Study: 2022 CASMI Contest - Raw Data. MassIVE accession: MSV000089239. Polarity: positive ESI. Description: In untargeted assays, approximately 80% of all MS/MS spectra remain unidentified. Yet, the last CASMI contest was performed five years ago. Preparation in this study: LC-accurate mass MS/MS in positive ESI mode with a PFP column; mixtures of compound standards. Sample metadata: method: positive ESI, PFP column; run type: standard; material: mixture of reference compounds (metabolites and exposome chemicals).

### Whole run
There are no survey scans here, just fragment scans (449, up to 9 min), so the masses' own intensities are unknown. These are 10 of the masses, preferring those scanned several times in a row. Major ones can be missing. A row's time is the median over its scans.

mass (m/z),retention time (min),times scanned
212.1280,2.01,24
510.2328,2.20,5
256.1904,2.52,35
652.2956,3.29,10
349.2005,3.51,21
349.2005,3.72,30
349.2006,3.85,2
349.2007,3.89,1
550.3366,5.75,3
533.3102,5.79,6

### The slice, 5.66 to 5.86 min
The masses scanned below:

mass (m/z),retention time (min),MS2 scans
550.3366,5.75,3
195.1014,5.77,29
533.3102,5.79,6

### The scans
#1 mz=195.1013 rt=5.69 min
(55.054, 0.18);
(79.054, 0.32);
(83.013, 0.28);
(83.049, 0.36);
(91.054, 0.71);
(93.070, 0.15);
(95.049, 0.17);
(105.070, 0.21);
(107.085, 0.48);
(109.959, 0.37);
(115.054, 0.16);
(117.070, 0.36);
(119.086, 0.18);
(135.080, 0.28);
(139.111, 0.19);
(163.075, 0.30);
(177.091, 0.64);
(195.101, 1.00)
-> The ion is C11H15O3+. Likely class: Pyrans.
Assigned peaks:
- 55.054: C4H7+
- 79.054: C6H7+
- 83.013: C4H3O2+
- 83.049: C5H7O+
- 91.054: C7H7+
- 93.070: C7H9+
- 95.049: C6H7O+
- 105.070: C8H9+ (loss of C3H6O3)
- 107.085: C8H11+ (loss of C3H4O3)
- 115.054: C9H7+
- 117.070: C9H9+ (loss of C2H6O3)
- 119.086: C9H11+ (loss of C2H4O3)
- 135.080: C9H11O+ (loss of C2H4O2)
- 139.111: C9H15O+ (loss of C2O2)
- 163.075: C10H11O2+ (loss of CH4O)
- 177.091: C11H13O2+ (loss of H2O)
- 195.101: precursor

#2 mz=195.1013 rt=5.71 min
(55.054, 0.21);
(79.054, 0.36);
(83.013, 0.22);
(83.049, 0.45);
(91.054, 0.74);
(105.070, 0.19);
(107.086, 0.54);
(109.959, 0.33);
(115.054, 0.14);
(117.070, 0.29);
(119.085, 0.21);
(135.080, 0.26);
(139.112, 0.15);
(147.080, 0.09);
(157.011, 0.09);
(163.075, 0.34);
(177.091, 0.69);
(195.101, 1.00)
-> The ion is C11H15O3+. Likely class: Pyrans.
Assigned peaks:
- 55.054: C4H7+
- 79.054: C6H7+
- 83.013: C4H3O2+
- 83.049: C5H7O+
- 91.054: C7H7+
- 105.070: C8H9+ (loss of C3H6O3)
- 107.086: C8H11+ (loss of C3H4O3)
- 115.054: C9H7+
- 117.070: C9H9+ (loss of C2H6O3)
- 119.085: C9H11+ (loss of C2H4O3)
- 135.080: C9H11O+ (loss of C2H4O2)
- 139.112: C9H15O+ (loss of C2O2)
- 147.080: C10H11O+ (loss of CH4O2)
- 163.075: C10H11O2+ (loss of CH4O)
- 177.091: C11H13O2+ (loss of H2O)
- 195.101: precursor

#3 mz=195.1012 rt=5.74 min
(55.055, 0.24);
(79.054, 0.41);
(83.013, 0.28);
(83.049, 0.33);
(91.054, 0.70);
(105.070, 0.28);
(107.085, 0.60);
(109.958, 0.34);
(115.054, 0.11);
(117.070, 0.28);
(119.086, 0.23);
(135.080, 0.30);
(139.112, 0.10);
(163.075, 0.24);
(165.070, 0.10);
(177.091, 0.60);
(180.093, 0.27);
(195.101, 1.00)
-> The ion is C11H15O3+. Likely class: Pyrans.
Assigned peaks:
- 55.055: C4H7+
- 79.054: C6H7+
- 83.013: C4H3O2+
- 83.049: C5H7O+
- 91.054: C7H7+
- 105.070: C8H9+ (loss of C3H6O3)
- 107.085: C8H11+ (loss of C3H4O3)
- 115.054: C9H7+
- 117.070: C9H9+ (loss of C2H6O3)
- 119.086: C9H11+ (loss of C2H4O3)
- 135.080: C9H11O+ (loss of C2H4O2)
- 139.112: C9H15O+ (loss of C2O2)
- 163.075: C10H11O2+ (loss of CH4O)
- 177.091: C11H13O2+ (loss of H2O)
- 195.101: precursor

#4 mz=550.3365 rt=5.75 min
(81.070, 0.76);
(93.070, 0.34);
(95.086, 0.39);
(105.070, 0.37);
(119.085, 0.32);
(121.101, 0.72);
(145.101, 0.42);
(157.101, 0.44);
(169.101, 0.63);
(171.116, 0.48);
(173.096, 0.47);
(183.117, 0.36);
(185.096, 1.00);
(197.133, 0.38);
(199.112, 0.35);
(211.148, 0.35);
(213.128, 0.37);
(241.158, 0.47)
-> C30H48NO8+; most likely C30H44O8 as [M+NH4]+. No structure assigned.
Assigned peaks:
- 81.070: C6H9+
- 93.070: C7H9+
- 95.086: C7H11+
- 105.070: C8H9+
- 119.085: C9H11+
- 121.101: C9H13+
- 145.101: C11H13+
- 157.101: C12H13+
- 169.101: C13H13+
- 171.116: C13H15+
- 173.096: C12H13O+
- 183.117: C14H15+
- 185.096: C13H13O+
- 197.133: C15H17+
- 199.112: C14H15O+
- 211.148: C16H19+
- 213.128: C15H17O+
- 241.158: C17H21O+

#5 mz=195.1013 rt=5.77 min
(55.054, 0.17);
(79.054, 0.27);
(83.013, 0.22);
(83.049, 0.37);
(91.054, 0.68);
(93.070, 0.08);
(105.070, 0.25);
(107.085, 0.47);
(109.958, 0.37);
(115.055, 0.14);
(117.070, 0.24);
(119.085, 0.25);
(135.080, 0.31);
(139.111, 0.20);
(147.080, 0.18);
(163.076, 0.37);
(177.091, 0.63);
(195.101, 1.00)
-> The ion is C11H15O3+. Likely class: Pyrans.
Assigned peaks:
- 55.054: C4H7+
- 79.054: C6H7+
- 83.013: C4H3O2+
- 83.049: C5H7O+
- 91.054: C7H7+
- 93.070: C7H9+
- 105.070: C8H9+ (loss of C3H6O3)
- 107.085: C8H11+ (loss of C3H4O3)
- 115.055: C9H7+
- 117.070: C9H9+ (loss of C2H6O3)
- 119.085: C9H11+ (loss of C2H4O3)
- 135.080: C9H11O+ (loss of C2H4O2)
- 139.111: C9H15O+ (loss of C2O2)
- 147.080: C10H11O+ (loss of CH4O2)
- 163.076: C10H11O2+ (loss of CH4O)
- 177.091: C11H13O2+ (loss of H2O)
- 195.101: precursor

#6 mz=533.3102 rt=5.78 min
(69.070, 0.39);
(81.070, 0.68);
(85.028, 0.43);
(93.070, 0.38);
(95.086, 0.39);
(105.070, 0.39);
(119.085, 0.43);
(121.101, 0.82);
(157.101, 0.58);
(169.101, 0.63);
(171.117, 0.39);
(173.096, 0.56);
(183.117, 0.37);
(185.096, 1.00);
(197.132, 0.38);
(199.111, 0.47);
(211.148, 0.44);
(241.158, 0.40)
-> Appears at about the same time as scan 4, and the two masses fit one molecule, C30H44O8, as [M+NH4]+ there and [M+H]+ here. The ion is then C30H45O8+.
Assigned peaks:
- 69.070: C5H9+
- 81.070: C6H9+
- 85.028: C4H5O2+
- 93.070: C7H9+
- 95.086: C7H11+
- 105.070: C8H9+
- 119.085: C9H11+
- 121.101: C9H13+
- 157.101: C12H13+
- 169.101: C13H13+
- 171.117: C13H15+
- 173.096: C12H13O+
- 183.117: C14H15+
- 185.096: C13H13O+
- 197.132: C15H17+
- 199.111: C14H15O+
- 211.148: C16H19+
- 241.158: C17H21O+

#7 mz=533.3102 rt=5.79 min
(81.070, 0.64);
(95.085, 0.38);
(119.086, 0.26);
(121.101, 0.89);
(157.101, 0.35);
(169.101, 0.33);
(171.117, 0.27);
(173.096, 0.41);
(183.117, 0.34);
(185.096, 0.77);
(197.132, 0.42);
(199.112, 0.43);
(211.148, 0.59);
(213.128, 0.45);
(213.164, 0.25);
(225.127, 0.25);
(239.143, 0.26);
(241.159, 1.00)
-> Elutes with scan 4, and the two masses fit one molecule, C30H44O8, as [M+NH4]+ there and [M+H]+ here. The ion is then C30H45O8+.
Assigned peaks:
- 81.070: C6H9+
- 95.085: C7H11+
- 119.086: C9H11+
- 121.101: C9H13+
- 157.101: C12H13+
- 169.101: C13H13+
- 171.117: C13H15+
- 173.096: C12H13O+
- 183.117: C14H15+
- 185.096: C13H13O+
- 197.132: C15H17+
- 199.112: C14H15O+
- 211.148: C16H19+
- 213.128: C15H17O+
- 213.164: C16H21+
- 225.127: C16H17O+
- 239.143: C17H19O+
- 241.159: C17H21O+

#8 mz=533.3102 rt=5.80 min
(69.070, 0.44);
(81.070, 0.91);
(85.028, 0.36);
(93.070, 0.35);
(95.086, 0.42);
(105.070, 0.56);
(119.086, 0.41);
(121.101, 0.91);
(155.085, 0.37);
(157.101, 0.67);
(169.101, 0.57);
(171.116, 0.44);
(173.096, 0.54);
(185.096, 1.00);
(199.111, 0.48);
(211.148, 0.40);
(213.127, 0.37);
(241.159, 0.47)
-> Comes out with scan 4, and together they fit one molecule, C30H44O8, as [M+NH4]+ there and [M+H]+ here. That would make the ion C30H45O8+.
Assigned peaks:
- 81.070: C6H9+
- 93.070: C7H9+
- 95.086: C7H11+
- 105.070: C8H9+
- 119.086: C9H11+
- 121.101: C9H13+
- 155.085: C12H11+
- 157.101: C12H13+
- 169.101: C13H13+
- 171.116: C13H15+
- 173.096: C12H13O+
- 185.096: C13H13O+
- 199.111: C14H15O+
- 211.148: C16H19+
- 213.127: C15H17O+
- 241.159: C17H21O+

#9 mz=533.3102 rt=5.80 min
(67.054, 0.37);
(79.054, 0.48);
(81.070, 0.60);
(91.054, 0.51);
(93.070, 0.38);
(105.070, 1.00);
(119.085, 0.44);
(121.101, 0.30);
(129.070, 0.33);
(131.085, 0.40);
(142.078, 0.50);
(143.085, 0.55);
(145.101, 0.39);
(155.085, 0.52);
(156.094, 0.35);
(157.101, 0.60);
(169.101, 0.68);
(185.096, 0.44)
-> Comes out with scan 4, and the two masses fit one molecule, C30H44O8, as [M+NH4]+ there and [M+H]+ here. So this ion is probably C30H45O8+.
Assigned peaks:
- 67.054: C5H7+
- 79.054: C6H7+
- 81.070: C6H9+
- 91.054: C7H7+
- 93.070: C7H9+
- 105.070: C8H9+
- 119.085: C9H11+
- 121.101: C9H13+
- 129.070: C10H9+
- 131.085: C10H11+
- 142.078: C11H10+•
- 143.085: C11H11+
- 145.101: C11H13+
- 155.085: C12H11+
- 156.094: C12H12+•
- 157.101: C12H13+
- 169.101: C13H13+
- 185.096: C13H13O+

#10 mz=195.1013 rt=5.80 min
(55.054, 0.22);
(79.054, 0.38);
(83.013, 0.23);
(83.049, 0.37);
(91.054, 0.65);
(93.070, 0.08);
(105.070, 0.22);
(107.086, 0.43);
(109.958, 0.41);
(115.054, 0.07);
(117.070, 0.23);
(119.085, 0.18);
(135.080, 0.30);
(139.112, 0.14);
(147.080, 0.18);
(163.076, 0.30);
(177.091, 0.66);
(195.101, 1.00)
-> The ion is C11H15O3+. Likely class: Pyrans.
Assigned peaks:
- 55.054: C4H7+
- 79.054: C6H7+
- 83.013: C4H3O2+
- 83.049: C5H7O+
- 91.054: C7H7+
- 93.070: C7H9+
- 105.070: C8H9+ (loss of C3H6O3)
- 107.086: C8H11+ (loss of C3H4O3)
- 115.054: C9H7+
- 117.070: C9H9+ (loss of C2H6O3)
- 119.085: C9H11+ (loss of C2H4O3)
- 135.080: C9H11O+ (loss of C2H4O2)
- 139.112: C9H15O+ (loss of C2O2)
- 147.080: C10H11O+ (loss of CH4O2)
- 163.076: C10H11O2+ (loss of CH4O)
- 177.091: C11H13O2+ (loss of H2O)
- 195.101: precursor

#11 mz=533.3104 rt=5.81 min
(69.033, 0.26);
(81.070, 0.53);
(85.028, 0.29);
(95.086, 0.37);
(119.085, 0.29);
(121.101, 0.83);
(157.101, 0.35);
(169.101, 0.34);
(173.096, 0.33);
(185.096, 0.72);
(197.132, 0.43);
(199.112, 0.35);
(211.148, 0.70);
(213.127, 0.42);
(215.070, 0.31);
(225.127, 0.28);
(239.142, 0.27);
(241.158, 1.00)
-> Elutes with scan 4, and the two masses fit one molecule, C30H44O8, as [M+NH4]+ there and [M+H]+ here. The ion is then C30H45O8+.
Assigned peaks:
- 69.033: C4H5O+
- 81.070: C6H9+
- 85.028: C4H5O2+
- 95.086: C7H11+
- 119.085: C9H11+
- 121.101: C9H13+
- 157.101: C12H13+
- 169.101: C13H13+
- 173.096: C12H13O+
- 185.096: C13H13O+
- 197.132: C15H17+
- 199.112: C14H15O+
- 211.148: C16H19+
- 213.127: C15H17O+
- 215.070: C13H11O3+
- 225.127: C16H17O+
- 239.142: C17H19O+
- 241.158: C17H21O+

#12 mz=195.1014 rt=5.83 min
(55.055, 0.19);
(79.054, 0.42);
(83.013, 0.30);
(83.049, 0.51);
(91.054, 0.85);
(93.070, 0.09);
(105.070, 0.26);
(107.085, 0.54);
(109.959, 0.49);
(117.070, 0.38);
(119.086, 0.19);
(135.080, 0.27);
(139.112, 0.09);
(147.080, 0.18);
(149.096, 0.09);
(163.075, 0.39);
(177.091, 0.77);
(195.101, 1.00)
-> The ion is C11H15O3+. Likely class: Pyrans.
Assigned peaks:
- 55.055: C4H7+
- 79.054: C6H7+
- 83.013: C4H3O2+
- 83.049: C5H7O+
- 91.054: C7H7+
- 93.070: C7H9+
- 105.070: C8H9+ (loss of C3H6O3)
- 107.085: C8H11+ (loss of C3H4O3)
- 117.070: C9H9+ (loss of C2H6O3)
- 119.086: C9H11+ (loss of C2H4O3)
- 135.080: C9H11O+ (loss of C2H4O2)
- 139.112: C9H15O+ (loss of C2O2)
- 147.080: C10H11O+ (loss of CH4O2)
- 149.096: C10H13O+ (loss of CH2O2)
- 163.075: C10H11O2+ (loss of CH4O)
- 177.091: C11H13O2+ (loss of H2O)
- 195.101: precursor

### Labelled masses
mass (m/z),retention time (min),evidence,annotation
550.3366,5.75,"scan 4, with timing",probably [M+NH4]+ of the molecule that gives 533.3102 (C30H44O8)
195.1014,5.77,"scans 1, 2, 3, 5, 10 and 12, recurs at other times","C11H15O3+ (perhaps background, or a peak's tail)"
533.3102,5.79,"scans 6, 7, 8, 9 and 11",probably C30H44O8 [M+H]+

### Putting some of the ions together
- At 5.79 min, 2 masses probably come from one molecule, C30H44O8: 533.3102 [M+H]+ and 550.3366 [M+NH4]+.